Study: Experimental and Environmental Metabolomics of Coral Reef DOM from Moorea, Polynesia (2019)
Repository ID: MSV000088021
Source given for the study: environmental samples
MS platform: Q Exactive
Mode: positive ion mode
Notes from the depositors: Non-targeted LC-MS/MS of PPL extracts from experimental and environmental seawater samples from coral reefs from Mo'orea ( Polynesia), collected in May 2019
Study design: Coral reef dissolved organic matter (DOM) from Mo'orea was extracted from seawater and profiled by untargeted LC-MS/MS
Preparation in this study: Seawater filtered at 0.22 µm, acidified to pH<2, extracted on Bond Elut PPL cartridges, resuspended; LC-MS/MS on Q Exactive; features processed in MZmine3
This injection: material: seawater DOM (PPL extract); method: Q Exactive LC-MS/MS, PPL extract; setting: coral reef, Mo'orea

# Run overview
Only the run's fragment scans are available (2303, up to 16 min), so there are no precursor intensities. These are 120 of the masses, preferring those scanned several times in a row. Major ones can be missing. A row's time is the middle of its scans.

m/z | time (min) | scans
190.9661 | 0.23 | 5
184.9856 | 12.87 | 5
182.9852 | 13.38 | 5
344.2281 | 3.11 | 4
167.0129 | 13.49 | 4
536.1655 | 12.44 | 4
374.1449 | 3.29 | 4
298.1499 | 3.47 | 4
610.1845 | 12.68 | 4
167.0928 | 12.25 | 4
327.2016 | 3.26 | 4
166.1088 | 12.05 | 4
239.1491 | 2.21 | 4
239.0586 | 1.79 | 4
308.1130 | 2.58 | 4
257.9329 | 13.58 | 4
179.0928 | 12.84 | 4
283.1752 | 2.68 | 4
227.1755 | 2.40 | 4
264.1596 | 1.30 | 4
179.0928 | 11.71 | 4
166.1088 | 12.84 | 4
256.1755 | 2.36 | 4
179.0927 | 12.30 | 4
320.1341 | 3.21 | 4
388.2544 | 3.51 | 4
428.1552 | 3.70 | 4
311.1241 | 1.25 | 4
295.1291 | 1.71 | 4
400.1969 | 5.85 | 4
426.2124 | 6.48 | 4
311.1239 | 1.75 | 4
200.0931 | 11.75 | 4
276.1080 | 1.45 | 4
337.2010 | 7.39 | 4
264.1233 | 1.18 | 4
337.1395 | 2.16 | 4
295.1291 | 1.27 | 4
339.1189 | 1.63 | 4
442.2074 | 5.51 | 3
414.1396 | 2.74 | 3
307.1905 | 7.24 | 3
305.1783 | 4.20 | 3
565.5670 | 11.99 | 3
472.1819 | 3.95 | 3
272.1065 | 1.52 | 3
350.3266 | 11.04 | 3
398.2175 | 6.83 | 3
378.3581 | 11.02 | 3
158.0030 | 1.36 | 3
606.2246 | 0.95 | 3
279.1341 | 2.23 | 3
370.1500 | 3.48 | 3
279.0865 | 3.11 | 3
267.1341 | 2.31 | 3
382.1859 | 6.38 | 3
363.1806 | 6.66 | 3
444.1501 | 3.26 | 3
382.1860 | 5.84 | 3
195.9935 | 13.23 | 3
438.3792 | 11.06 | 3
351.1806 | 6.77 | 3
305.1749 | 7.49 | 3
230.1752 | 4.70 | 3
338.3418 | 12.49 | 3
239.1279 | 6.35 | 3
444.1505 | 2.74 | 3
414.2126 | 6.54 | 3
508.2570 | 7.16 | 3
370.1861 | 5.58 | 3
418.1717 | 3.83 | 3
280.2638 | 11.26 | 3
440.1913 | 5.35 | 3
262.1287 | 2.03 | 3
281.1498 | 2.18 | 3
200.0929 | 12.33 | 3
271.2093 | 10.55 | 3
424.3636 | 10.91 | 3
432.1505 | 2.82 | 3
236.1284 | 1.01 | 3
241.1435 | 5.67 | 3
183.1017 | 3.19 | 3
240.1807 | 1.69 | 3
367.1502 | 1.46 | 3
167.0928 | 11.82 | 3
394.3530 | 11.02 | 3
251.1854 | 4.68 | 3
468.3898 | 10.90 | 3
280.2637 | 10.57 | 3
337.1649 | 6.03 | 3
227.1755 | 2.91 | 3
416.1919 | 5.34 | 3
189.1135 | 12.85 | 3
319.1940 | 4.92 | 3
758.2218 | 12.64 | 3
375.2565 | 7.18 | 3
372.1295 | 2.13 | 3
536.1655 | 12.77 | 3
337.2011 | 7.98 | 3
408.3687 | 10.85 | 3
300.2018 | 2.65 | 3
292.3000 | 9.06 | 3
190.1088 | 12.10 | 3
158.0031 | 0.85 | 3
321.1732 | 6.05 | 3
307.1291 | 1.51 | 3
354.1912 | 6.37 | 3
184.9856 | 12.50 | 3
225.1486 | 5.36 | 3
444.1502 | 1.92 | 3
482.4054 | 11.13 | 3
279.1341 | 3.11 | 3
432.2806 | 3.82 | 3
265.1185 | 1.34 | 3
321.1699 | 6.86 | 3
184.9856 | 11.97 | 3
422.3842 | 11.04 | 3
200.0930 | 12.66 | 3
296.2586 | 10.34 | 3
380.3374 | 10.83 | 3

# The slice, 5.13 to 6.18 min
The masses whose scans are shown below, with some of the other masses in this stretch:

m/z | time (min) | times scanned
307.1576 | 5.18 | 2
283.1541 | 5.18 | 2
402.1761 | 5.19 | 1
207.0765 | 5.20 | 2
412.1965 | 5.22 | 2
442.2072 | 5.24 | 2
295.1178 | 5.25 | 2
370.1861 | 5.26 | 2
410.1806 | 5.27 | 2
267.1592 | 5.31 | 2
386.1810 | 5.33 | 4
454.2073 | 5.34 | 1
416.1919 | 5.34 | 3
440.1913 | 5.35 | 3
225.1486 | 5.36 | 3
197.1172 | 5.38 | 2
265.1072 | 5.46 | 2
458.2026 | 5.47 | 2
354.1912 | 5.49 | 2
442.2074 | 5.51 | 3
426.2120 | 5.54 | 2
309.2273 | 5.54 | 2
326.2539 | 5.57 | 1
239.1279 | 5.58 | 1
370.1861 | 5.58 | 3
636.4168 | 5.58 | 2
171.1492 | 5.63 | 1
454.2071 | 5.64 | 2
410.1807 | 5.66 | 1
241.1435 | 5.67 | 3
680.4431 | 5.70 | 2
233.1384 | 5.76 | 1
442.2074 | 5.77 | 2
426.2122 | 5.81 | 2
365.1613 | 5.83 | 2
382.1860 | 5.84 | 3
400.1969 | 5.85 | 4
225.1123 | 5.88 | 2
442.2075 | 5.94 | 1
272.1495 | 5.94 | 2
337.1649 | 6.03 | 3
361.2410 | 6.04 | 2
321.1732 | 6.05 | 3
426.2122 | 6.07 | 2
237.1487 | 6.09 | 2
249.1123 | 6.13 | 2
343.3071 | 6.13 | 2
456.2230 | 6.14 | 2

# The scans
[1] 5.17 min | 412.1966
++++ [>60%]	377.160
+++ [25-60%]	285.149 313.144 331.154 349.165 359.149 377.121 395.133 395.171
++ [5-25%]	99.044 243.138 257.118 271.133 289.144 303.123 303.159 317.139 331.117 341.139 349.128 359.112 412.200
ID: Ion C20H30NO8+, likely [M+NH4]+ of C20H26O8; structure open.
Peaks: 99.044: C5H7O2+; 243.138: C16H19O2+ (C4H11NO6 lost); 271.133: C17H19O3+; 285.149: C18H21O3+; 289.144: C17H21O4+ (C3H9NO4 lost); 303.123: C17H19O5+; 303.159: C18H23O4+ (C2H7NO4 lost); 313.144: C19H21O4+; 317.139: C18H21O5+; 331.117: C18H19O6+; 331.154: C19H23O5+; 341.139: C20H21O5+; 349.128: C18H21O7+; 349.165: C19H25O6+ (CH5NO2 lost); 359.149: C20H23O6+ (2 H2O + NH3 lost); 377.160: C20H25O7+ (H2O + NH3 lost); 395.171: C20H27O8+ (NH3 lost); 412.200: precursor

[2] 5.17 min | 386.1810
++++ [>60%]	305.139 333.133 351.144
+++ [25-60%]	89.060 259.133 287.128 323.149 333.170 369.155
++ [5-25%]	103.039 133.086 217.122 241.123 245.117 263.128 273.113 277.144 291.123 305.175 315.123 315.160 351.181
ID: Ion C18H28NO8+, likely [M+NH4]+ of C18H24O8; structure open.
Peaks: 89.060: C4H9O2+; 103.039: C4H7O3+; 133.086: C6H13O3+; 217.122: C14H17O2+ (C4H11NO6 lost); 241.123: C16H17O2+; 245.117: C15H17O3+; 259.133: C16H19O3+; 263.128: C15H19O4+ (C3H9NO4 lost); 273.113: C16H17O4+; 277.144: C16H21O4+ (C2H7NO4 lost); 287.128: C17H19O4+; 291.123: C16H19O5+; 305.139: C17H21O5+; 315.123: C18H19O5+; 323.149: C17H23O6+ (CH5NO2 lost); 333.133: C18H21O6+ (2 H2O + NH3 lost); 351.144: C18H23O7+ (H2O + NH3 lost); 369.155: C18H25O8+ (NH3 lost)

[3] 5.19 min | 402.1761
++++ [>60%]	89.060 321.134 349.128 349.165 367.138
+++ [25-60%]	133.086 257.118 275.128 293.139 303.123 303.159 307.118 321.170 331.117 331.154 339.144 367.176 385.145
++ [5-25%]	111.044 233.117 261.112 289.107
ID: Ion C18H28NO9+, likely [M+NH4]+ of C18H24O9; structure open.
Peaks: 89.060: C4H9O2+; 111.044: C6H7O2+; 133.086: C6H13O3+; 233.117: C14H17O3+ (C4H11NO6 lost); 257.118: C16H17O3+; 261.112: C15H17O4+; 275.128: C16H19O4+; 289.107: C16H17O5+; 293.139: C16H21O5+ (C2H7NO4 lost); 303.123: C17H19O5+; 307.118: C16H19O6+; 321.134: C17H21O6+; 331.117: C18H19O6+; 339.144: C17H23O7+ (CH5NO2 lost); 349.128: C18H21O7+ (2 H2O + NH3 lost); 367.138: C18H23O8+ (H2O + NH3 lost)

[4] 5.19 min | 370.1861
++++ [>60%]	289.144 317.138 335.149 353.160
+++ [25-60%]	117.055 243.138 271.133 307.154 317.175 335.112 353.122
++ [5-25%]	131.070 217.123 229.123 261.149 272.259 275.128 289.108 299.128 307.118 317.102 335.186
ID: Ion C18H28NO7+, likely [M+NH4]+ of C18H24O7; structure open.
Peaks: 117.055: C5H9O3+; 131.070: C6H11O3+; 217.123: C14H17O2+ (C4H11NO5 lost); 229.123: C15H17O2+; 243.138: C16H19O2+; 261.149: C16H21O3+ (C2H7NO4 lost); 271.133: C17H19O3+; 275.128: C16H19O4+; 289.108: C16H17O5+; 289.144: C17H21O4+; 299.128: C18H19O4+; 307.118: C16H19O6+; 307.154: C17H23O5+ (CH5NO2 lost); 317.138: C18H21O5+ (2 H2O + NH3 lost); 335.149: C18H23O6+ (H2O + NH3 lost); 353.160: C18H25O7+ (NH3 lost)

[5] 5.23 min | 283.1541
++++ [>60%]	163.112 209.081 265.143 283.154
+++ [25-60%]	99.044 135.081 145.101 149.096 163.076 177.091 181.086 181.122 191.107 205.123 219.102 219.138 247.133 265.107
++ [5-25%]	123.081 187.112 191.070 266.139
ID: Composition C15H23O5+; not identified further.
Peaks: 99.044: C5H7O2+ (C10H16O3 lost); 123.081: C8H11O+ (C7H12O4 lost); 135.081: C9H11O+ (C6H12O4 lost); 145.101: C11H13+ (C4H10O5 lost); 149.096: C10H13O+ (C5H10O4 lost); 163.076: C10H11O2+ (C5H12O3 lost); 163.112: C11H15O+ (C4H8O4 lost); 177.091: C11H13O2+ (C4H10O3 lost); 181.086: C10H13O3+ (C5H10O2 lost); 181.122: C11H17O2+ (C4H6O3 lost); 187.112: C13H15O+; 191.107: C12H15O2+ (C3H8O3 lost); 205.123: C13H17O2+ (C2H6O3 lost); 209.081: C11H13O4+ (C4H10O lost); 219.102: C13H15O3+; 219.138: C14H19O2+ (CH2O2 + H2O lost); 247.133: C15H19O3+ (2 H2O lost); 265.143: C15H21O4+ (H2O lost); 283.154: precursor

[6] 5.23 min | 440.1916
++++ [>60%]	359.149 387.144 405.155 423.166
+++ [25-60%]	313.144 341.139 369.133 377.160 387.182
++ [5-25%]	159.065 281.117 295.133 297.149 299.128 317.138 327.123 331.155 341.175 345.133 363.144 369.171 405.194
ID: Ion C21H30NO9+, likely [M+NH4]+ of C21H26O9; structure open.
Peaks: 159.065: C7H11O4+; 281.117: C18H17O3+; 295.133: C19H19O3+; 297.149: C19H21O3+; 299.128: C18H19O4+; 313.144: C19H21O4+; 317.138: C18H21O5+ (C3H9NO4 lost); 327.123: C19H19O5+; 331.155: C19H23O5+ (C2H7NO4 lost); 341.139: C20H21O5+; 345.133: C19H21O6+; 359.149: C20H23O6+; 363.144: C19H23O7+ (C2H7NO2 lost); 369.133: C21H21O6+; 377.160: C20H25O7+ (CH5NO2 lost); 387.144: C21H23O7+ (2 H2O + NH3 lost); 405.155: C21H25O8+ (H2O + NH3 lost); 423.166: C21H27O9+ (NH3 lost)

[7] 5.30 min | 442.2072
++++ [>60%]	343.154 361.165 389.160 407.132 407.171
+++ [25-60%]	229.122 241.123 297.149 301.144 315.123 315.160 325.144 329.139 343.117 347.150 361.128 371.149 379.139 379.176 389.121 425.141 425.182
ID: Ion C21H32NO9+, likely [M+NH4]+ of C21H28O9; structure open.
Peaks: 229.122: C15H17O2+; 241.123: C16H17O2+; 297.149: C19H21O3+; 301.144: C18H21O4+; 315.123: C18H19O5+; 315.160: C19H23O4+; 325.144: C20H21O4+; 329.139: C19H21O5+; 343.117: C19H19O6+; 343.154: C20H23O5+; 347.150: C19H23O6+; 361.128: C19H21O7+; 361.165: C20H25O6+; 371.149: C21H23O6+; 379.139: C19H23O8+; 379.176: C20H27O7+ (CH5NO2 lost); 389.160: C21H25O7+ (2 H2O + NH3 lost); 407.171: C21H27O8+ (H2O + NH3 lost); 425.182: C21H29O9+ (NH3 lost)

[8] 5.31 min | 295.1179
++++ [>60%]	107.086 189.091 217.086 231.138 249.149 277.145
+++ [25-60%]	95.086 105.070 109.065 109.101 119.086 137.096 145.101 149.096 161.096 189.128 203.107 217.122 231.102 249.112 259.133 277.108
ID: Ion C15H19O6+, likely [M+H]+ of C15H18O6; structure open.
Peaks: 95.086: C7H11+; 105.070: C8H9+ (C7H10O6 lost); 107.086: C8H11+ (C7H8O6 lost); 109.065: C7H9O+ (C8H10O5 lost); 109.101: C8H13+ (C7H6O6 lost); 119.086: C9H11+ (C6H8O6 lost); 137.096: C9H13O+ (C6H6O5 lost); 145.101: C11H13+ (C4H6O6 lost); 149.096: C10H13O+ (C5H6O5 lost); 161.096: C11H13O+ (C4H6O5 lost); 189.091: C12H13O2+ (C3H6O4 lost); 189.128: C13H17O+ (C2H2O5 lost); 203.107: C13H15O2+ (C2H4O4 lost); 217.086: C13H13O3+ (C2H6O3 lost); 217.122: C14H17O2+ (CH2O4 lost); 231.102: C14H15O3+ (CH2O2 + H2O lost); 249.112: C14H17O4+ (CH2O2 lost); 277.108: C15H17O5+ (H2O lost)

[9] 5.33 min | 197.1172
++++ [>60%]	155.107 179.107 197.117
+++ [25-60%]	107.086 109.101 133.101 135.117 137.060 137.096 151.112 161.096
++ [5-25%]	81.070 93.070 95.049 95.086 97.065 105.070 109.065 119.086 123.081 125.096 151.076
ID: Tentatively Loliolide, CC1(C)CC(O)CC2(C)OC(=O)C=C12 (C11H16O3, [M+H]+).
Peaks: 81.070: C6H9+ (C5H8O3 lost); 93.070: C7H9+ (C4H8O3 lost); 95.049: C6H7O+ (C5H10O2 lost); 95.086: C7H11+ (C4H6O3 lost); 97.065: C6H9O+ (C5H8O2 lost); 105.070: C8H9+ (C3H8O3 lost); 107.086: C8H11+ (C3H6O3 lost); 109.065: C7H9O+ (C4H8O2 lost); 109.101: C8H13+ (C3H4O3 lost); 119.086: C9H11+ (C2H6O3 lost); 123.081: C8H11O+ (C3H6O2 lost); 125.096: C8H13O+ (C3H4O2 lost); 133.101: C10H13+ (CH2O2 + H2O lost); 135.117: C10H15+ (CH2O3 lost); 137.060: C8H9O2+ (C3H8O lost); 137.096: C9H13O+ (C2H4O2 lost); 151.076: C9H11O2+ (C2H6O lost); 151.112: C10H15O+ (CH2O2 lost); 155.107: C9H15O2+ (C2H2O lost); 161.096: C11H13O+ (2 H2O lost); 179.107: C11H15O2+ (H2O lost); 197.117: precursor
Candidates for C11H16O3 [M+H]+, with the chance of each: Loliolide, CC1(C)CC(O)CC2(C)OC(=O)C=C12 54%; 2-acetyl-4,4,6-trimethylcyclohexane-1,3-dione, CC(=O)C1C(=O)C(C)CC(C)(C)C1=O 3%; not listed 43%

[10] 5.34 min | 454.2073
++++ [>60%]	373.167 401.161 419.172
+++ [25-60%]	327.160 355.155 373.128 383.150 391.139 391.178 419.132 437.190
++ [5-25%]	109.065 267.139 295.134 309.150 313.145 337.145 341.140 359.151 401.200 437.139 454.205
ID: Ion C22H32NO9+, likely [M+NH4]+ of C22H28O9; structure open.
Peaks: 109.065: C7H9O+; 295.134: C19H19O3+; 309.150: C20H21O3+; 327.160: C20H23O4+; 337.145: C21H21O4+; 355.155: C21H23O5+; 373.128: C20H21O7+; 383.150: C22H23O6+; 391.139: C20H23O8+; 401.161: C22H25O7+ (2 H2O + NH3 lost); 454.205: precursor

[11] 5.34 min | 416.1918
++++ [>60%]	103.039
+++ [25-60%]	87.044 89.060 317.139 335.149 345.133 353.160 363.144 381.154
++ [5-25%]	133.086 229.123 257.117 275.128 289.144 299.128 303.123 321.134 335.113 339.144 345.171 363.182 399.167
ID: Ion C19H30NO9+, likely [M+NH4]+ of C19H26O9; structure open.
Peaks: 87.044: C4H7O2+; 89.060: C4H9O2+; 103.039: C4H7O3+; 133.086: C6H13O3+; 257.117: C16H17O3+; 275.128: C16H19O4+; 289.144: C17H21O4+; 299.128: C18H19O4+; 303.123: C17H19O5+; 317.139: C18H21O5+; 321.134: C17H21O6+; 335.113: C17H19O7+; 335.149: C18H23O6+; 339.144: C17H23O7+ (C2H7NO2 lost); 345.133: C19H21O6+; 353.160: C18H25O7+ (CH5NO2 lost); 363.144: C19H23O7+ (2 H2O + NH3 lost); 381.154: C19H25O8+ (H2O + NH3 lost)

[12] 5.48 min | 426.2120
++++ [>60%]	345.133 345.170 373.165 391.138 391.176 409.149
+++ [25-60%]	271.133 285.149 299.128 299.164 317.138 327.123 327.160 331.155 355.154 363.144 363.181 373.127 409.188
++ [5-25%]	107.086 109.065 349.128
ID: Ion C21H32NO8+, likely [M+NH4]+ of C21H28O8; structure open.
Peaks: 107.086: C8H11+; 109.065: C7H9O+; 285.149: C18H21O3+; 299.128: C18H19O4+; 299.164: C19H23O3+; 317.138: C18H21O5+; 327.123: C19H19O5+; 327.160: C20H23O4+; 331.155: C19H23O5+; 345.133: C19H21O6+; 345.170: C20H25O5+; 349.128: C18H21O7+; 355.154: C21H23O5+; 363.144: C19H23O7+; 363.181: C20H27O6+ (CH5NO2 lost); 373.165: C21H25O6+ (2 H2O + NH3 lost); 391.176: C21H27O7+ (H2O + NH3 lost)

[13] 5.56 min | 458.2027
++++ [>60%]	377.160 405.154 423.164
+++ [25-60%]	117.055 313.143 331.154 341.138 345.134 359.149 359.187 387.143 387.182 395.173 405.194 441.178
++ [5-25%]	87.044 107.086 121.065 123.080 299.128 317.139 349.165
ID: Ion C21H32NO10+, likely [M+NH4]+ of C21H28O10; structure open.
Peaks: 87.044: C4H7O2+; 107.086: C8H11+; 117.055: C5H9O3+; 121.065: C8H9O+; 123.080: C8H11O+; 299.128: C18H19O4+; 313.143: C19H21O4+; 317.139: C18H21O5+; 331.154: C19H23O5+; 341.138: C20H21O5+; 345.134: C19H21O6+; 349.165: C19H25O6+ (C2H7NO4 lost); 359.149: C20H23O6+; 377.160: C20H25O7+; 387.143: C21H23O7+; 405.154: C21H25O8+ (2 H2O + NH3 lost)

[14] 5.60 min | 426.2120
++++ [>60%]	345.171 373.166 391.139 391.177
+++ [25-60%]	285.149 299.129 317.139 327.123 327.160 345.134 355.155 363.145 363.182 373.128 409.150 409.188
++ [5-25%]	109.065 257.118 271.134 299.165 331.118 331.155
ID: Ion C21H32NO8+, likely [M+NH4]+ of C21H28O8; structure open.
Peaks: 109.065: C7H9O+; 285.149: C18H21O3+; 299.129: C18H19O4+; 299.165: C19H23O3+; 317.139: C18H21O5+; 327.123: C19H19O5+; 327.160: C20H23O4+; 331.118: C18H19O6+; 331.155: C19H23O5+; 345.134: C19H21O6+; 355.155: C21H23O5+; 363.145: C19H23O7+; 373.166: C21H25O6+ (2 H2O + NH3 lost)

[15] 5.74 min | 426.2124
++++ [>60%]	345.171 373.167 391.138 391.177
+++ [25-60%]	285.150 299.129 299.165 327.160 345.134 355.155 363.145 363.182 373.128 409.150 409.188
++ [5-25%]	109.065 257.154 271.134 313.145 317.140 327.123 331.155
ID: Ion C21H32NO8+, likely [M+NH4]+ of C21H28O8; structure open. Likely class: Prenol lipids.
Peaks: 109.065: C7H9O+; 257.154: C17H21O2+ (C4H11NO6 lost); 285.150: C18H21O3+; 299.129: C18H19O4+; 299.165: C19H23O3+; 327.123: C19H19O5+; 327.160: C20H23O4+; 345.134: C19H21O6+; 355.155: C21H23O5+; 363.145: C19H23O7+

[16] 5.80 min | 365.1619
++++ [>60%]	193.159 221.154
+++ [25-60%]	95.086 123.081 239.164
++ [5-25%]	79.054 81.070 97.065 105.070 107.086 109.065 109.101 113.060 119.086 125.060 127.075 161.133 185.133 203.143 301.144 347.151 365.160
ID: Neutral losses: H2O to 347.151. Low-mass fragments fit 161.133 C12H17+, 127.075 C7H11O2+, 125.060 C7H9O2+, 123.081 C8H11O+, 119.086 C9H11+, 113.060 C6H9O2+, 109.101 C8H13+, 109.065 C7H9O+, 107.086 C8H11+, 105.070 C8H9+, 97.065 C6H9O+, 95.086 C7H11+, 81.070 C6H9+, 79.054 C6H7+. Tentative formulas, best first: C15H26N4NaO3S+ 0.15.

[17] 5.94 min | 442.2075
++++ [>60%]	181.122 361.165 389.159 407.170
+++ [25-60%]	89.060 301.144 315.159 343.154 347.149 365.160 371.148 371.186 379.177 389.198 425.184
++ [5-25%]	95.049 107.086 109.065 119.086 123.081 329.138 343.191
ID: Ion C21H32NO9+, likely [M+NH4]+ of C21H28O9; structure open. This scan alone may not settle the call.
Peaks: 89.060: C4H9O2+; 95.049: C6H7O+; 107.086: C8H11+; 109.065: C7H9O+; 119.086: C9H11+; 123.081: C8H11O+; 181.122: C11H17O2+; 301.144: C18H21O4+; 315.159: C19H23O4+; 329.138: C19H21O5+; 343.154: C20H23O5+; 347.149: C19H23O6+; 361.165: C20H25O6+; 365.160: C19H25O7+ (C2H7NO2 lost); 371.148: C21H23O6+; 389.159: C21H25O7+ (2 H2O + NH3 lost); 407.170: C21H27O8+ (H2O + NH3 lost)

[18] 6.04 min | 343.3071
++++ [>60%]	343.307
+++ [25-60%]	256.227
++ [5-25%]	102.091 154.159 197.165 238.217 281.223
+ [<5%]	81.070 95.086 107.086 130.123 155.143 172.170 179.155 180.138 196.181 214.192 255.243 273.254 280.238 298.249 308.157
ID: Low-mass fragments fit 172.170 C10H22NO+, 154.159 C10H20N+, 130.123 C7H16NO+, 102.091 C5H12NO+, 95.086 C7H11+, 81.070 C6H9+. Tentative formulas, best first: C18H39N4O2+ 0.31.

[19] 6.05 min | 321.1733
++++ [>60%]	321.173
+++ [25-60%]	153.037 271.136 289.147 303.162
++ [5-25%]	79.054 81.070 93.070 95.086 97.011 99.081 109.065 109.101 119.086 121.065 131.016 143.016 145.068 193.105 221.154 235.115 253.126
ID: Neutral losses: CH4O to 289.147. Tentative formulas, best first: C15H29O5S+ 0.83. If right, neutral C15H28O5S, [M+H]+. Under C15H29O5S+: peaks explained: 289.147 C14H25O4S+, 271.136 C14H23O3S+, 253.126 C14H21O2S+, 235.115 C14H19OS+, 221.154 C14H21O2+, 193.105 C12H17S+, 153.037 C8H9OS+, 145.068 C7H13OS+, 143.016 C6H7O2S+, 131.016 C5H7O2S+, 121.065 C8H9O+, 119.086 C9H11+, 109.101 C8H13+, 109.065 C7H9O+, 99.081 C6H11O+, 97.011 C5H5S+, 95.086 C7H11+, 93.070 C7H9+, 81.070 C6H9+, 79.054 C6H7+.

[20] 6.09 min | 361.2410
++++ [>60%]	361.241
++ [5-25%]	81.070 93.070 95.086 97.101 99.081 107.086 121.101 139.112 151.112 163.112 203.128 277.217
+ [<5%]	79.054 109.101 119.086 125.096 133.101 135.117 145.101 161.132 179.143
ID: Tentative formulas, best first: C19H37O4S+ 0.57. If right, neutral C19H36O4S, [M+H]+. Under C19H37O4S+: assigned ions: 277.217 C18H29O2+, 203.128 C10H19O4+, 179.143 C12H19O+, 163.112 C11H15O+, 161.132 C12H17+, 151.112 C10H15O+, 145.101 C11H13+, 139.112 C9H15O+, 135.117 C10H15+, 133.101 C10H13+, 125.096 C8H13O+, 121.101 C9H13+, 119.086 C9H11+, 109.101 C8H13+, 107.086 C8H11+, 99.081 C6H11O+, 97.101 C7H13+, 95.086 C7H11+, 93.070 C7H9+, 81.070 C6H9+, 79.054 C6H7+.

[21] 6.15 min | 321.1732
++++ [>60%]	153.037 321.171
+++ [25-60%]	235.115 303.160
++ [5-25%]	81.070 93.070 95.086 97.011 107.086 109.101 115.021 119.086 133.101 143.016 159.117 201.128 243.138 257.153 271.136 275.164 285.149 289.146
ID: Neutral losses: CH4O to 289.146. Low-mass fragments fit 159.117 C12H15+, 133.101 C10H13+, 119.086 C9H11+, 109.101 C8H13+, 107.086 C8H11+, 95.086 C7H11+, 93.070 C7H9+, 81.070 C6H9+.

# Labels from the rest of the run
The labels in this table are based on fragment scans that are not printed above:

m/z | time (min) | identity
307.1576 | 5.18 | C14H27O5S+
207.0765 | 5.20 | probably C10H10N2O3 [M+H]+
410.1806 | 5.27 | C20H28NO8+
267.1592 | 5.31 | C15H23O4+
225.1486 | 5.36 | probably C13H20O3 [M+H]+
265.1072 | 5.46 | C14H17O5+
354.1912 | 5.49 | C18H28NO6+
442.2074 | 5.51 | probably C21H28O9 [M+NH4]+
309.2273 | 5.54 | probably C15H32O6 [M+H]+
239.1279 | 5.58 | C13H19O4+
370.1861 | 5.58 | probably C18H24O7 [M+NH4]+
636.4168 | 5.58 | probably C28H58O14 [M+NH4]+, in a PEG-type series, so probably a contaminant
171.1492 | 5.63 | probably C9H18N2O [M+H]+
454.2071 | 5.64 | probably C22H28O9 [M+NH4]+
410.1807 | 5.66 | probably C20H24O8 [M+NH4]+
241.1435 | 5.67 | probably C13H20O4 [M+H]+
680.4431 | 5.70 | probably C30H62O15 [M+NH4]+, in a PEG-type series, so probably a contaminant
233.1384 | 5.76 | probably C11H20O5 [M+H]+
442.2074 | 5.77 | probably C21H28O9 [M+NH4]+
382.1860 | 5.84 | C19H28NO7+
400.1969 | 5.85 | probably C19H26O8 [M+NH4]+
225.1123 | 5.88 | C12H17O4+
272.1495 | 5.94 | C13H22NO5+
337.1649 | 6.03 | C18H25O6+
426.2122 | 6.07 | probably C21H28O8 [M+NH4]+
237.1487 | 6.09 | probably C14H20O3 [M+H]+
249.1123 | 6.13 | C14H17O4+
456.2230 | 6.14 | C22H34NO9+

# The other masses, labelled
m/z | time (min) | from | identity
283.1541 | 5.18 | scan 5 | C15H23O5+
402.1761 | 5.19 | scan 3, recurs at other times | probably C18H24O9 [M+NH4]+ (perhaps background, or a peak's tail)
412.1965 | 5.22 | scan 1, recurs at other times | probably C20H26O8 [M+NH4]+ (perhaps background, or a peak's tail)
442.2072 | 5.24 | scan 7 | probably C21H28O9 [M+NH4]+
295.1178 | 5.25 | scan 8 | probably C15H18O6 [M+H]+
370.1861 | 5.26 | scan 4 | probably C18H24O7 [M+NH4]+
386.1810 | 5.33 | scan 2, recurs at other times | probably C18H24O8 [M+NH4]+ (perhaps background, or a peak's tail)
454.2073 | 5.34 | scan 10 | probably C22H28O9 [M+NH4]+
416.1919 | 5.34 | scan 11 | probably C19H26O9 [M+NH4]+
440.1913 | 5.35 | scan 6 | probably C21H26O9 [M+NH4]+
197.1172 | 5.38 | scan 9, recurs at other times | tentatively Loliolide, C11H16O3 [M+H]+ (perhaps background, or a peak's tail)
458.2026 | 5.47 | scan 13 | probably C21H28O10 [M+NH4]+
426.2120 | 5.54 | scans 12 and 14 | probably C21H28O8 [M+NH4]+
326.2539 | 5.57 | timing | probably [M+NH4]+ of the molecule that gives 309.2273 (C15H32O6)
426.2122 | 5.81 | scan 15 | probably C21H28O8 [M+NH4]+
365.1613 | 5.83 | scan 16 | unlabelled
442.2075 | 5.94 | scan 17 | probably C21H28O9 [M+NH4]+
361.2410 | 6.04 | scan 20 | unlabelled
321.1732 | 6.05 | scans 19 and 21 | unlabelled
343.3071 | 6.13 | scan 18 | unlabelled

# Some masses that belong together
- At 5.54 min, 2 masses probably come from one molecule, C15H32O6: 309.2273 [M+H]+ and 326.2539 [M+NH4]+.